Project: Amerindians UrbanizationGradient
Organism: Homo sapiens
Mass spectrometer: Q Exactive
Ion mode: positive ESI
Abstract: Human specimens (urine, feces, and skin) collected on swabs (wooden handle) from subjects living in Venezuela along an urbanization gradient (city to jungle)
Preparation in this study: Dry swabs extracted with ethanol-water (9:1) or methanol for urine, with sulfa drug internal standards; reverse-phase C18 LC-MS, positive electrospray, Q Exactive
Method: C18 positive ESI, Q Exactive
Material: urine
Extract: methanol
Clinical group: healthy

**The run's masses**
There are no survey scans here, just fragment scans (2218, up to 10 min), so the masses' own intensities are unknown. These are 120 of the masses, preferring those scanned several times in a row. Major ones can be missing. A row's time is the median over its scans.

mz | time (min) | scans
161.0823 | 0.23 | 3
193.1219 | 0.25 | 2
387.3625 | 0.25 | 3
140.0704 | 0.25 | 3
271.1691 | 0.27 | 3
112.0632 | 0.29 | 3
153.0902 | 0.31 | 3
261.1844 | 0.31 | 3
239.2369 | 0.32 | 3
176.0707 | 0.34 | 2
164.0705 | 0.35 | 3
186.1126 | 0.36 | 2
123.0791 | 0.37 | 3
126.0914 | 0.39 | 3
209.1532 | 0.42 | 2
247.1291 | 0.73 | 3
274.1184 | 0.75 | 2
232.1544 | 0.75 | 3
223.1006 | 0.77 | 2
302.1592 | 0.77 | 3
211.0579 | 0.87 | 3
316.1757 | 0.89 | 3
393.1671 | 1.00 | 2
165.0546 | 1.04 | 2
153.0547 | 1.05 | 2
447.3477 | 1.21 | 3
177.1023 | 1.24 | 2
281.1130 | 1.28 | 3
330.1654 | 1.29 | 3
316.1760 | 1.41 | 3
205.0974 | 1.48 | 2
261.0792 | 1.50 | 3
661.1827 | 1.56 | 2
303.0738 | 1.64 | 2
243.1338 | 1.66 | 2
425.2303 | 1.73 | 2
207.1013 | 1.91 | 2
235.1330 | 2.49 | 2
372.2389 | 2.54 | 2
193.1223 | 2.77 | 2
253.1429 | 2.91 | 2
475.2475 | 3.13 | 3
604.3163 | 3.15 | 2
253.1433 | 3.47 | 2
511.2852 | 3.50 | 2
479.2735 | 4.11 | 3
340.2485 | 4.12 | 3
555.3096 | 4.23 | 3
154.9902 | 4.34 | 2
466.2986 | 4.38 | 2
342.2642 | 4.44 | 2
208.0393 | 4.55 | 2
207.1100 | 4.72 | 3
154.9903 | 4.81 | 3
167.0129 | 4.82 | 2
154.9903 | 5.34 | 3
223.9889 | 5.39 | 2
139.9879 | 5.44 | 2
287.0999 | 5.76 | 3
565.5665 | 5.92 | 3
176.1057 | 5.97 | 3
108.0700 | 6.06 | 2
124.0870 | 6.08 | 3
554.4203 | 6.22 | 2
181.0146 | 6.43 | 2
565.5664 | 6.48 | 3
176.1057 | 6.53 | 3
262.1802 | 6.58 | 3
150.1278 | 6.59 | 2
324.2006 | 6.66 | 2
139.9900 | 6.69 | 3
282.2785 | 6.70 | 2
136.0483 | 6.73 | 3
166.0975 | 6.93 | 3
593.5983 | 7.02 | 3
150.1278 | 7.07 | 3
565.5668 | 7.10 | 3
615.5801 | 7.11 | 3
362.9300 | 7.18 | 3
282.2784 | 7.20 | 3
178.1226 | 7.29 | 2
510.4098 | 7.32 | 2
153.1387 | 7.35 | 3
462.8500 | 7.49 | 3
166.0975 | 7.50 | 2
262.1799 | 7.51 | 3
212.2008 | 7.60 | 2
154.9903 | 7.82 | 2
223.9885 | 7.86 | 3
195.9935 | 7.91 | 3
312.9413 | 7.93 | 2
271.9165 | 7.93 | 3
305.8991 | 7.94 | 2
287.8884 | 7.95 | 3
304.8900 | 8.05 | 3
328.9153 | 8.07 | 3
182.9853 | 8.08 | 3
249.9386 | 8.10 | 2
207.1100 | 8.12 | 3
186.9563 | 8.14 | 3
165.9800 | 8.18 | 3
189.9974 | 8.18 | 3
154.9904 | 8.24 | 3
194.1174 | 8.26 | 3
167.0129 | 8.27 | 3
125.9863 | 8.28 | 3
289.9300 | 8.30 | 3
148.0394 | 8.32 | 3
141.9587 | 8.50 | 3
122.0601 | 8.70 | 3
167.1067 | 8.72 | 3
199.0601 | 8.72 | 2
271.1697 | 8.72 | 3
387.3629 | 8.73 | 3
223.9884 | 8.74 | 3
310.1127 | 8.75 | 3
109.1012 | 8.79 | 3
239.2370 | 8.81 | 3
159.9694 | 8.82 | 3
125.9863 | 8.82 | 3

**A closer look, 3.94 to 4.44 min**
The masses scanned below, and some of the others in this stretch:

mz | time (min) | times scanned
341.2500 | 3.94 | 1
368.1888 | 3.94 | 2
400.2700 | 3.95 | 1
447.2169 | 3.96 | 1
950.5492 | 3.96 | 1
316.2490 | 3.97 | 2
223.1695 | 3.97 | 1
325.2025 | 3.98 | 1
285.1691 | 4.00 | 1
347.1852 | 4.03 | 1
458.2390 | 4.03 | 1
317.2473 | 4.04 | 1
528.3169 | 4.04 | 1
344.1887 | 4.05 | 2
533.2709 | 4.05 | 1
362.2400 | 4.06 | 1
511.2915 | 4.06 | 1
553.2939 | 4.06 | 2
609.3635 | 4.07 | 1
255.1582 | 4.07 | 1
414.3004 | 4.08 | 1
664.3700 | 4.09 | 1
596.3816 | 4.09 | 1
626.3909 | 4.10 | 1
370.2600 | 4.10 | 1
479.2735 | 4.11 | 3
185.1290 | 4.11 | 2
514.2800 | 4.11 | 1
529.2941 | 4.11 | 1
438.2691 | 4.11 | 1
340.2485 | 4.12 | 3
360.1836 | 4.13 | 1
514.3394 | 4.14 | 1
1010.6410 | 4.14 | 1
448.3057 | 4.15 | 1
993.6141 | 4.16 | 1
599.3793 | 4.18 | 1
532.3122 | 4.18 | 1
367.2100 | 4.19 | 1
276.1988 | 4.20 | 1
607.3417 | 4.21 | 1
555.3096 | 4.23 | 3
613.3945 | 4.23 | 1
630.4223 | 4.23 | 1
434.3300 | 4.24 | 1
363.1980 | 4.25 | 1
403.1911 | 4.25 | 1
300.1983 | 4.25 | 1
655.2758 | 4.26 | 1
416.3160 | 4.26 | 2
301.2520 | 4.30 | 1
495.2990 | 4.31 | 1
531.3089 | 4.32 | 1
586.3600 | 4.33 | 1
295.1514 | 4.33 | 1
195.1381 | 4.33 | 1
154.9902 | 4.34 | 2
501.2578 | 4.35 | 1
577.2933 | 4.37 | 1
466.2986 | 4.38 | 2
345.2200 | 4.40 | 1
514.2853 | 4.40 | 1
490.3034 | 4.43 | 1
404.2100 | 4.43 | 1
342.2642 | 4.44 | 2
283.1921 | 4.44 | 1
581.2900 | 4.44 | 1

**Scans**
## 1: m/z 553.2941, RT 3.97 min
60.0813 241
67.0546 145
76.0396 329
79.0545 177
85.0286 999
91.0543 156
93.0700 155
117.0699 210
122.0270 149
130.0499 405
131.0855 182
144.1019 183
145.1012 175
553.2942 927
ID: Best ion formula, uncertain: C28H45N2O7S+. This ion alone may not settle the call. Confidence 0.66.
Fragment ions:
553.2942 precursor
145.1012 C11H13+
144.1019 C7H14NO2+
131.0855 C10H11+
130.0499 C5H8NO3+
122.0270 C3H8NO2S+
117.0699 C9H9+
93.0700 C7H9+
91.0543 C7H7+
85.0286 C4H5O2+
79.0545 C6H7+
76.0396 C2H6NO2+
67.0546 C5H7+
60.0813 C3H10N+

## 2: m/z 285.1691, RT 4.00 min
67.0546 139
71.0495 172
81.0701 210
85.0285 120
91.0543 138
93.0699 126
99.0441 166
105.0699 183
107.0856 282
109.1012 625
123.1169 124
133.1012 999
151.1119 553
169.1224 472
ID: Best ion formula, uncertain: C15H25O5+. Confidence 0.59.
Fragment ions:
169.1224 C10H17O2+
151.1119 C10H15O+
133.1012 C10H13+
123.1169 C9H15+
109.1012 C8H13+
107.0856 C8H11+
105.0699 C8H9+
99.0441 C5H7O2+
93.0699 C7H9+
91.0543 C7H7+
85.0285 C4H5O2+
81.0701 C6H9+
71.0495 C4H7O+
67.0546 C5H7+

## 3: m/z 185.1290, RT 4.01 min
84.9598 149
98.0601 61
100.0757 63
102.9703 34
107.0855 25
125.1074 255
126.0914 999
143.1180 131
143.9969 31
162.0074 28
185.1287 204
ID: [M+H]+ of C9H16N2O2; a weak lead is N-[3-(2-oxopyrrolidin-1-yl)propyl]acetamide, CC(=O)NCCCN1CCCC1=O or something close to it. Confidence 0.52.
Fragment ions:
185.1287 precursor
143.1180 C7H15N2O+ (loss of C2H2O)
126.0914 C7H12NO+ (loss of C2H5NO)
125.1074 C7H13N2+ (loss of C2H4O2)
100.0757 C5H10NO+ (loss of C4H7NO)
98.0601 C5H8NO+ (loss of C4H9NO)
Ranked candidates for C9H16N2O2 [M+H]+:
N-[3-(2-oxopyrrolidin-1-yl)propyl]acetamide, CC(=O)NCCCN1CCCC1=O (0.46)
none of these (0.54)

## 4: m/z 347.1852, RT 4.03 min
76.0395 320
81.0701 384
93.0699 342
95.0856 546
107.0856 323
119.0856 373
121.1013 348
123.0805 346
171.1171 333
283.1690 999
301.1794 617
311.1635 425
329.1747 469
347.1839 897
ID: Ion C20H27O5+, likely [M+H]+ of C20H26O5; structure open. Confidence 0.72.
Fragment ions:
347.1839 precursor
329.1747 C20H25O4+ (loss of H2O)
311.1635 C20H23O3+ (loss of 2 H2O)
301.1794 C19H25O3+ (loss of CH2O2)
283.1690 C19H23O2+ (loss of CH2O2 + H2O)
171.1171 C13H15+
123.0805 C8H11O+
121.1013 C9H13+
119.0856 C9H11+
107.0856 C8H11+
95.0856 C7H11+
93.0699 C7H9+
81.0701 C6H9+
Ranked candidates for C20H26O5 [M+H]+:
CC12C(=O)CCC3(C)C4CCC5(C)C(O)COC5C4=CC(OC1=O)C23 (0.05)
3-Oxomarrubiin, CC1CC2OC(=O)C3(C)C(=O)CCC(C)(C23)C1(O)CCc1ccoc1 (0.04)
guidongnin B, CC1C(=O)C23CC1CCC2C1(CCCC2(C)COC(=O)C21)COC3=O (0.03)
none of these (0.88)

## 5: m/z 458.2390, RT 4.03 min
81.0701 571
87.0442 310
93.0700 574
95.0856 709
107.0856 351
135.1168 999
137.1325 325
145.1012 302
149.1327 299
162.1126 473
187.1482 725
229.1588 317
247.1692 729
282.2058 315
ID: Best ion formula, uncertain: C22H36NO9+. Confidence 0.63.
Fragment ions:
282.2058 C16H28NO3+
247.1692 C16H23O2+
229.1588 C16H21O+
187.1482 C14H19+
162.1126 C7H16NO3+
149.1327 C11H17+
145.1012 C11H13+
137.1325 C10H17+
135.1168 C10H15+
107.0856 C8H11+
95.0856 C7H11+
93.0700 C7H9+
87.0442 C4H7O2+
81.0701 C6H9+

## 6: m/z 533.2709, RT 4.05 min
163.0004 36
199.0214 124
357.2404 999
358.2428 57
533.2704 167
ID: Ion C27H42NaO9+, likely [M+Na]+ of C27H42O9; structure open. Confidence 0.88. Likely class: Steroids and steroid derivatives.
Fragment ions:
533.2704 precursor
357.2404 C21H34NaO3+
199.0214 C6H8NaO6+
Ranked candidates for C27H42O9 [M+Na]+:
17alpha-hydroxypregnanolone glucuronide, CC(=O)C1(O)CCC2C3CCC4CC(OC5OC(C(=O)O)C(O)C(O)C5O)CCC4(C)C3CCC21C (0.08)
CC12CCC(O)CC1CCC1C2CCC2(C)C(C(=O)COC3OC(C(=O)O)C(O)C(O)C3O)CCC12 (0.06)
none of these (0.86)

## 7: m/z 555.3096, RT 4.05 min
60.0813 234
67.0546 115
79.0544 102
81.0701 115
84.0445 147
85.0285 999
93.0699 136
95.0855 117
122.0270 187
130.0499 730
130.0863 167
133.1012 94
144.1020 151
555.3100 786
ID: Best ion formula, uncertain: C28H47N2O7S+. This ion alone may not settle the call. Confidence 0.63.
Fragment ions:
555.3100 precursor
144.1020 C7H14NO2+
133.1012 C10H13+
130.0863 C6H12NO2+
130.0499 C5H8NO3+
122.0270 C3H8NO2S+
95.0855 C7H11+
93.0699 C7H9+
85.0285 C4H5O2+
84.0445 C4H6NO+
81.0701 C6H9+
79.0544 C6H7+
67.0546 C5H7+
60.0813 C3H10N+

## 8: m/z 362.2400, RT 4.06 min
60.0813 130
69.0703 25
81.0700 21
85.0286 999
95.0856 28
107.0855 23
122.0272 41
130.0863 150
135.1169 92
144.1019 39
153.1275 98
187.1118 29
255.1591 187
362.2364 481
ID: Small ions: 135.1169 C10H15+, 85.0286 C4H5O2+, 60.0813 C3H10N+.

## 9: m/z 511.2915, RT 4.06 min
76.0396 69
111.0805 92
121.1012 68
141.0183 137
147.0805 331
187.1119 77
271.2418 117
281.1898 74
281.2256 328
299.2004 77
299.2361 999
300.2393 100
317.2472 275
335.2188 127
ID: Ion C27H43O9+, likely [M+H]+ of C27H42O9; structure open. Confidence 0.97. Likely class: Steroids and steroid derivatives.
Fragment ions:
317.2472 C21H33O2+
299.2361 C21H31O+
299.2004 C20H27O2+
281.2256 C21H29+
281.1898 C20H25O+
271.2418 C20H31+
187.1119 C13H15O+
147.0805 C10H11O+
141.0183 C6H5O4+
121.1012 C9H13+
111.0805 C7H11O+
Ranked candidates for C27H42O9 [M+H]+:
17alpha-hydroxypregnanolone glucuronide, CC(=O)C1(O)CCC2C3CCC4CC(OC5OC(C(=O)O)C(O)C(O)C5O)CCC4(C)C3CCC21C (0.18)
CC12CCC(O)CC1CCC1C2CCC2(C)C(C(=O)COC3OC(C(=O)O)C(O)C(O)C3O)CCC12 (0.07)
CC12CCC(OC3OC(C(=O)O)C(O)C(O)C3O)CC1CCC1C2CCC2(C)C(C(=O)CO)CCC12 (0.04)
none of these (0.71)

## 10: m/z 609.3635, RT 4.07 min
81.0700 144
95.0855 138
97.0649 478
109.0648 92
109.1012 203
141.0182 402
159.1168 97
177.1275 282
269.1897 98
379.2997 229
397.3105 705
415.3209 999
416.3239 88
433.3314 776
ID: Ion C33H53O10+, likely [M+H]+ of C33H52O10; structure open. Confidence 0.89. Likely class: Steroids and steroid derivatives.
Fragment ions:
433.3314 C27H45O4+
415.3209 C27H43O3+
397.3105 C27H41O2+
379.2997 C27H39O+
269.1897 C19H25O+
177.1275 C12H17O+
159.1168 C12H15+
141.0182 C6H5O4+
109.1012 C8H13+
109.0648 C7H9O+
97.0649 C6H9O+
95.0855 C7H11+
81.0700 C6H9+

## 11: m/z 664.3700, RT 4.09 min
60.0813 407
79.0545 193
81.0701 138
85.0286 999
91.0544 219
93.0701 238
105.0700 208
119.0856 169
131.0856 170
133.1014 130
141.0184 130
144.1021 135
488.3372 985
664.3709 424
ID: Ion C35H54NO11+, likely [M+H]+ of C35H53NO11; structure open. Confidence 0.82.
Fragment ions:
664.3709 precursor
488.3372 C29H46NO5+
144.1021 C7H14NO2+
141.0184 C6H5O4+
133.1014 C10H13+
131.0856 C10H11+
119.0856 C9H11+
105.0700 C8H9+
93.0701 C7H9+
91.0544 C7H7+
85.0286 C4H5O2+
81.0701 C6H9+
79.0545 C6H7+
60.0813 C3H10N+

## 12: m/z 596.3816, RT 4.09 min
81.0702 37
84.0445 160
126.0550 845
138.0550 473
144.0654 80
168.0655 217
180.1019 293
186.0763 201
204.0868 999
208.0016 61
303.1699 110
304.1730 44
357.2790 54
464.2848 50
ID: [M+H]+ of C32H53NO9; a weak lead is CC(=O)NC1C(OC2CC3C4CCC(C(C)CCC(=O)O)C4(C)CCC3C3(C)CCC(O)CC23)OC(CO)C(O)C1O or something close to it. Confidence 0.52. Likely class: Steroids and steroid derivatives.
Fragment ions:
464.2848 C22H42NO9+
357.2790 C24H37O2+
204.0868 C8H14NO5+
186.0763 C8H12NO4+
180.1019 C10H14NO2+
168.0655 C8H10NO3+
144.0654 C6H10NO3+
138.0550 C7H8NO2+
126.0550 C6H8NO2+
84.0445 C4H6NO+
Ranked candidates for C32H53NO9 [M+H]+:
CC(=O)NC1C(OC2CC3C4CCC(C(C)CCC(=O)O)C4(C)CCC3C3(C)CCC(O)CC23)OC(CO)C(O)C1O (0.11)
CC(=O)NC1C(OC2CCC3(C)C(C2)CC(O)C2C3CCC3(C)C(C(C)CCC(=O)O)CCC23)OC(CO)C(O)C1O (0.08)
CC(=O)NC1C(OC2CC3CC(O)CCC3(C)C3CCC4(C)C(C(C)CCC(=O)O)CCC4C23)OC(CO)C(O)C1O (0.05)
CC(=O)NC1C(OC2CCC3(C)C(CCC4C3CC(O)C3(C)C(C(C)CCC(=O)O)CCC43)C2)OC(CO)C(O)C1O (0.05)
CC(=O)NC1C(OC2CCC3(C)C(C2)C(O)CC2C4CCC(C(C)CCC(=O)O)C4(C)CCC23)OC(CO)C(O)C1O (0.04)
none of these (0.67)

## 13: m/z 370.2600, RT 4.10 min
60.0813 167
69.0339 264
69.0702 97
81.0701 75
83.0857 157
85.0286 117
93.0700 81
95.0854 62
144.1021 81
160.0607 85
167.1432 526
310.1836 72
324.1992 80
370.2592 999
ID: Best ion formula, uncertain: C20H36NO5+. Confidence 0.79.
Fragment ions:
370.2592 precursor
167.1432 C11H19O+
160.0607 C6H10NO4+
144.1021 C7H14NO2+
95.0854 C7H11+
93.0700 C7H9+
85.0286 C4H5O2+
83.0857 C6H11+
81.0701 C6H9+
69.0702 C5H9+
69.0339 C4H5O+
60.0813 C3H10N+

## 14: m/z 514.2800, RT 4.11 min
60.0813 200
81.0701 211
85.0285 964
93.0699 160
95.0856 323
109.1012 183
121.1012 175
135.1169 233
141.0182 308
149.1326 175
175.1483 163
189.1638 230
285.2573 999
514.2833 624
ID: Candidate ion formulas, none certain: C29H40NO7+ 0.81. If C29H40NO7+: peaks explained: 285.2573 C21H33+, 189.1638 C14H21+, 175.1483 C13H19+, 149.1326 C11H17+, 141.0182 C6H5O4+, 135.1169 C10H15+, 121.1012 C9H13+, 109.1012 C8H13+, 95.0856 C7H11+, 93.0699 C7H9+, 85.0285 C4H5O2+, 81.0701 C6H9+.

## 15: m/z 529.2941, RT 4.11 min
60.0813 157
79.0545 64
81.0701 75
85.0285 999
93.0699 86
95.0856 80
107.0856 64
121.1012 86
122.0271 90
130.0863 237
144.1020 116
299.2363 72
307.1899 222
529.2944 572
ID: Best ion formula, uncertain: C26H45N2O7S+. This ion alone may not settle the call. Confidence 0.78.
Fragment ions:
529.2944 precursor
307.1899 C18H27O4+
299.2363 C21H31O+
144.1020 C7H14NO2+
130.0863 C6H12NO2+
122.0271 C3H8NO2S+
121.1012 C9H13+
107.0856 C8H11+
95.0856 C7H11+
93.0699 C7H9+
85.0285 C4H5O2+
81.0701 C6H9+
79.0545 C6H7+
60.0813 C3H10N+

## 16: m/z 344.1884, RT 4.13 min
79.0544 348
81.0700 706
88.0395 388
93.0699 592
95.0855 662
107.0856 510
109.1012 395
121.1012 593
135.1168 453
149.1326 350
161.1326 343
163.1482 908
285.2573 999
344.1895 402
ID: Ion formula C17H30NO4S+; adduct and structure open. This scan alone may not settle the call. Confidence 0.94.
Fragment ions:
344.1895 precursor
163.1482 C12H19+
161.1326 C12H17+
149.1326 C11H17+
135.1168 C10H15+
121.1012 C9H13+
109.1012 C8H13+
107.0856 C8H11+
95.0855 C7H11+
93.0699 C7H9+
88.0395 C3H6NO2+
81.0700 C6H9+
79.0544 C6H7+

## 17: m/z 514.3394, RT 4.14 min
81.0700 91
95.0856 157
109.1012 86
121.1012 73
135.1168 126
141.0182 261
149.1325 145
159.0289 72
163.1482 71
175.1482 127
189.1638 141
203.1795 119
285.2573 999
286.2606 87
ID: [M+NH4]+ of C27H44O8; a weak lead is Pregnanediol glucuronide, CC(O)C1CCC2C3CCC4CC(OC5OC(C(=O)O)C(O)C(O)C5O)CCC4(C)C3CCC12C or something close to it. Confidence 0.58. Likely class: Steroids and steroid derivatives.
Fragment ions:
285.2573 C21H33+
203.1795 C15H23+
189.1638 C14H21+
175.1482 C13H19+
163.1482 C12H19+
159.0289 C6H7O5+
149.1325 C11H17+
141.0182 C6H5O4+
135.1168 C10H15+
121.1012 C9H13+
109.1012 C8H13+
95.0856 C7H11+
81.0700 C6H9+

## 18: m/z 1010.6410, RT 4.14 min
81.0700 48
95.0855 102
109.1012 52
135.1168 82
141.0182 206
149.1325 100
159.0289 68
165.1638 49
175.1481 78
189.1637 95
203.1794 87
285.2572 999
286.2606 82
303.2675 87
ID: Appears at about the same time as scan 17, and the two masses fit one molecule, C27H44O8, as [M+NH4]+ there and [2M+NH4]+ here. [2M+NH4]+ of C27H44O8; a weak lead is Pregnanediol glucuronide, CC(O)C1CCC2C3CCC4CC(OC5OC(C(=O)O)C(O)C(O)C5O)CCC4(C)C3CCC12C or something close to it. Confidence 0.52. Likely class: Steroids and steroid derivatives. This ion alone may not settle the call.
Fragment ions:
303.2675 C21H35O+
285.2572 C21H33+
203.1794 C15H23+
189.1637 C14H21+
175.1481 C13H19+
165.1638 C12H21+
159.0289 C6H7O5+
149.1325 C11H17+
141.0182 C6H5O4+
135.1168 C10H15+
109.1012 C8H13+
95.0855 C7H11+
81.0700 C6H9+

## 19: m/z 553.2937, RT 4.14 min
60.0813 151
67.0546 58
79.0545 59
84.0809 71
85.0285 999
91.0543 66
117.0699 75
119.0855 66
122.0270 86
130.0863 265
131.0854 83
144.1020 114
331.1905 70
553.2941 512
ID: Candidate ion formulas, none certain: C28H45N2O7S+ 0.21. Small ions: 131.0854 C10H11+, 119.0855 C9H11+, 117.0699 C9H9+, 91.0543 C7H7+, 85.0285 C4H5O2+, 84.0809 C5H10N+, 79.0545 C6H7+, 67.0546 C5H7+, 60.0813 C3H10N+.

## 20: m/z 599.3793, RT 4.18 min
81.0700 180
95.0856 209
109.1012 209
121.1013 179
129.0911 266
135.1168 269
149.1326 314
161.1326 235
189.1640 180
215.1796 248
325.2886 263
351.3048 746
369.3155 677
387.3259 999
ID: Ion C32H55O10+, likely [M+H]+ of C32H54O10; structure open. Confidence 0.80. Likely class: Steroids and steroid derivatives.
Fragment ions:
387.3259 C26H43O2+
369.3155 C26H41O+
325.2886 C24H37+
215.1796 C16H23+
189.1640 C14H21+
161.1326 C12H17+
149.1326 C11H17+
135.1168 C10H15+
129.0911 C7H13O2+
121.1013 C9H13+
109.1012 C8H13+
95.0856 C7H11+
81.0700 C6H9+

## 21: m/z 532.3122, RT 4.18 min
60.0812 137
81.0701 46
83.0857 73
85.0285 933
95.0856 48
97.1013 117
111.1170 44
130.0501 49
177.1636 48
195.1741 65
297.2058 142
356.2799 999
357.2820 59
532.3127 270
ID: Best ion formula, uncertain: C26H46NO10+. Confidence 0.74.
Fragment ions:
532.3127 precursor
356.2799 C20H38NO4+
297.2058 C17H29O4+
195.1741 C13H23O+
177.1636 C13H21+
130.0501 C5H8NO3+
111.1170 C8H15+
97.1013 C7H13+
95.0856 C7H11+
85.0285 C4H5O2+
83.0857 C6H11+
81.0701 C6H9+
60.0812 C3H10N+

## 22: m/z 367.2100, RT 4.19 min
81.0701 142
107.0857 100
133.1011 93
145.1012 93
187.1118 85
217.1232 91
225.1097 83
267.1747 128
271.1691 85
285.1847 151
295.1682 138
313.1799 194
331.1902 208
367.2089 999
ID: Candidate ion formulas, none certain: C20H31O6+ 0.81. If C20H31O6+: assigned ions: 331.1902 C20H27O4+, 313.1799 C20H25O3+, 295.1682 C20H23O2+, 285.1847 C19H25O2+, 271.1691 C18H23O2+, 267.1747 C19H23O+, 217.1232 C14H17O2+, 187.1118 C13H15O+, 145.1012 C11H13+, 133.1011 C10H13+, 107.0857 C8H11+, 81.0701 C6H9+. Mass differences fit 2 H2O to 331.1902, 3 H2O to 313.1799.

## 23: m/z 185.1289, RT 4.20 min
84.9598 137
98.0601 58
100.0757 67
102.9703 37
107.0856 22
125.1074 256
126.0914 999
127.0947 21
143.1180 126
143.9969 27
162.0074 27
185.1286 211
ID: Ion C9H17N2O2+, likely [M+H]+ of C9H16N2O2; structure open. Confidence 0.87.
Fragment ions:
185.1286 precursor
143.1180 C7H15N2O+ (loss of C2H2O)
126.0914 C7H12NO+ (loss of C2H5NO)
125.1074 C7H13N2+ (loss of C2H4O2)
100.0757 C5H10NO+ (loss of C4H7NO)
98.0601 C5H8NO+ (loss of C4H9NO)
Ranked candidates for C9H16N2O2 [M+H]+:
N-[3-(2-oxopyrrolidin-1-yl)propyl]acetamide, CC(=O)NCCCN1CCCC1=O (0.51)
none of these (0.49)

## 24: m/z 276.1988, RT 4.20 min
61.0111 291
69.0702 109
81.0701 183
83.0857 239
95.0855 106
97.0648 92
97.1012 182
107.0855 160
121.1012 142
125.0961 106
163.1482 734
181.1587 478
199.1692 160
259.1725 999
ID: Candidate ion formulas, none certain: C14H30NO2S+ 0.86. The first would be C14H29NO2S as [M+H]+. If C14H30NO2S+: assigned ions: 259.1725 C14H27O2S+, 199.1692 C12H23O2+, 181.1587 C12H21O+, 163.1482 C12H19+, 125.0961 C8H13O+, 121.1012 C9H13+, 107.0855 C8H11+, 97.1012 C7H13+, 97.0648 C6H9O+, 95.0855 C7H11+, 83.0857 C6H11+, 81.0701 C6H9+, 69.0702 C5H9+, 61.0111 C2H5S+. Mass differences fit NH3 to 259.1725.

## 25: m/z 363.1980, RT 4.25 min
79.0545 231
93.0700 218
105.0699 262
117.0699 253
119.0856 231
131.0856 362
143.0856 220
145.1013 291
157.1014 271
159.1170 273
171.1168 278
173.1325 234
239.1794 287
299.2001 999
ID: Candidate ion formulas, none certain: C21H31O3S+ 0.64. If C21H31O3S+: fragment formulas: 299.2001 C20H27O2+, 239.1794 C18H23+, 173.1325 C13H17+, 171.1168 C13H15+, 159.1170 C12H15+, 157.1014 C12H13+, 145.1013 C11H13+, 143.0856 C11H11+, 131.0856 C10H11+, 119.0856 C9H11+, 117.0699 C9H9+, 105.0699 C8H9+, 93.0700 C7H9+, 79.0545 C6H7+.

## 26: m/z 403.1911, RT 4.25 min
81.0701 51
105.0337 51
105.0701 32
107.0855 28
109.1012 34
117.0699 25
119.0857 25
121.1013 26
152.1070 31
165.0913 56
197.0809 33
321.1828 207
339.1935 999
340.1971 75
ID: Best ion formula, uncertain: C21H32NaO4S+. Confidence 0.69.
Fragment ions:
339.1935 C20H28NaO3+ (loss of CH4OS)
165.0913 C10H13O2+
105.0337 C7H5O+
81.0701 C6H9+

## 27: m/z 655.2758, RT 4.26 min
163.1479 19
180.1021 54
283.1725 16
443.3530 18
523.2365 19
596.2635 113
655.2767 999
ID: Best ion formula, uncertain: C36H39N4O8+.

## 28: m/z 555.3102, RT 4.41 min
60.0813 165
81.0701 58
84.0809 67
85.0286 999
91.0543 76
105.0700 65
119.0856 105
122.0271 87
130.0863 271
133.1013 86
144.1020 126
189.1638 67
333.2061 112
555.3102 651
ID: Candidate ion formulas, none certain: C28H47N2O7S+ 0.23. Small ions: 144.1020 C7H14NO2+, 133.1013 C10H13+, 119.0856 C9H11+, 105.0700 C8H9+, 91.0543 C7H7+, 85.0286 C4H5O2+, 84.0809 C5H10N+, 81.0701 C6H9+, 60.0813 C3H10N+.

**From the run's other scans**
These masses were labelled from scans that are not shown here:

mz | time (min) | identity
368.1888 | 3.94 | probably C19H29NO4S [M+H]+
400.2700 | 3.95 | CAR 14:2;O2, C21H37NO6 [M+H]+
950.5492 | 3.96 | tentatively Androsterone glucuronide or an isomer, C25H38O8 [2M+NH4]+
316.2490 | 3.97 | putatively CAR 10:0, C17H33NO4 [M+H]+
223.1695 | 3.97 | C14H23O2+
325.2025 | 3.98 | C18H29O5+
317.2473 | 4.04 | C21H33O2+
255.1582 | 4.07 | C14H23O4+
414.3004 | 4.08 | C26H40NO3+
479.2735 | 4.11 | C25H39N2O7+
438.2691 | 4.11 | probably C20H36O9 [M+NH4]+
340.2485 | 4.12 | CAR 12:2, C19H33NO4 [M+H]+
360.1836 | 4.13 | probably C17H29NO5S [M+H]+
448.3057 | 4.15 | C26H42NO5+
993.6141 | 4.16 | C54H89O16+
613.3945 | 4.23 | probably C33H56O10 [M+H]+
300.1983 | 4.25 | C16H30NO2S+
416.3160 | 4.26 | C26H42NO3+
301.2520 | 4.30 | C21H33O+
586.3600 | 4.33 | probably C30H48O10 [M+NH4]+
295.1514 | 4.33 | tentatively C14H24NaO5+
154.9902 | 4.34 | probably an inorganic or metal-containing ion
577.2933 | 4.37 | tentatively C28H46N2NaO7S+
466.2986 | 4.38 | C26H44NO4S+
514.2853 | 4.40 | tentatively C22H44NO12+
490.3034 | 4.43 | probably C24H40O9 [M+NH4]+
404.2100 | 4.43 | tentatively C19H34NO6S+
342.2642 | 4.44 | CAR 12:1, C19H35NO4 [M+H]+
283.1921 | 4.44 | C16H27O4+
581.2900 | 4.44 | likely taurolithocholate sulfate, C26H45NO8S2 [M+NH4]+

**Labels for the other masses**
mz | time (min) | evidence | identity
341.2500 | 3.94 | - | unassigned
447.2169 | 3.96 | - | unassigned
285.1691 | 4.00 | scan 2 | tentatively C15H25O5+
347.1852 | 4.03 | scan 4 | probably C20H26O5 [M+H]+
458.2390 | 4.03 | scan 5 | tentatively C22H36NO9+
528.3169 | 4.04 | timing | probably [M+NH4]+ of the molecule that gives 511.2915 (C27H42O9)
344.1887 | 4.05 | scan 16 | probably C17H30NO4S+
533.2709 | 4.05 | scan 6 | probably C27H42O9 [M+Na]+
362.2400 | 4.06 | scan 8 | unassigned
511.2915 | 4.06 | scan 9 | probably C27H42O9 [M+H]+
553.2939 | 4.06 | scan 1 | tentatively C28H45N2O7S+
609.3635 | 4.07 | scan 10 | probably C33H52O10 [M+H]+
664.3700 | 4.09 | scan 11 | probably C35H53NO11 [M+H]+
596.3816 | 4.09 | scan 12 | tentatively CC(=O)NC1C(OC2CC3C4CCC(C(C)CCC(=O)O)C4(C)CCC3C3(C)CCC(O)CC23)OC(CO)C(O)C1O or an isomer, C32H53NO9 [M+H]+
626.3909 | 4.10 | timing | probably [M+NH4]+ of the molecule that gives 609.3635 (C33H52O10)
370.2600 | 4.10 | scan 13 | tentatively C20H36NO5+
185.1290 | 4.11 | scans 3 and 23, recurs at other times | tentatively N-[3-(2-oxopyrrolidin-1-yl)propyl]acetamide or an isomer, C9H16N2O2 [M+H]+ (perhaps background, or a peak's tail)
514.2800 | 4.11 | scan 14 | unassigned
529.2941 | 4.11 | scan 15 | tentatively C26H45N2O7S+
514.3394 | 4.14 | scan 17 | tentatively Pregnanediol glucuronide or an isomer, C27H44O8 [M+NH4]+
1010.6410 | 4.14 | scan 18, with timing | probably [2M+NH4]+ of the molecule that gives 514.3394 (tentatively Pregnanediol glucuronide or an isomer)
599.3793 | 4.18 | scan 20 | probably C32H54O10 [M+H]+
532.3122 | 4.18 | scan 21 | tentatively C26H46NO10+
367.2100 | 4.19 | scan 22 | unassigned
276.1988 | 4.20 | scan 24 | unassigned
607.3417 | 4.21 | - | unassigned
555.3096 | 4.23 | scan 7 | tentatively C28H47N2O7S+
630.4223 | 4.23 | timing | probably [M+NH4]+ of the molecule that gives 613.3945 (C33H56O10)
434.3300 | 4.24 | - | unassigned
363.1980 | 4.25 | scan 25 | unassigned
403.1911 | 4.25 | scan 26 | tentatively C21H32NaO4S+
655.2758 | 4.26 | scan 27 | tentatively C36H39N4O8+
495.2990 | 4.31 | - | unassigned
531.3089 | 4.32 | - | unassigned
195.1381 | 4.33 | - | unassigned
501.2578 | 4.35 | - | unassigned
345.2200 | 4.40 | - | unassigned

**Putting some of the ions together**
- At 4.06 min, 2 masses probably come from one molecule, C27H42O9: 511.2915 [M+H]+ and 528.3169 [M+NH4]+.
- At 4.07 min, 2 masses probably come from one molecule, C33H52O10: 609.3635 [M+H]+ and 626.3909 [M+NH4]+.
- At 4.14 min, 2 masses probably come from one molecule, tentatively Pregnanediol glucuronide or an isomer (C27H44O8): 514.3394 [M+NH4]+ and 1010.6410 [2M+NH4]+.
- At 4.23 min, 2 masses probably come from one molecule, C33H56O10: 613.3945 [M+H]+ and 630.4223 [M+NH4]+.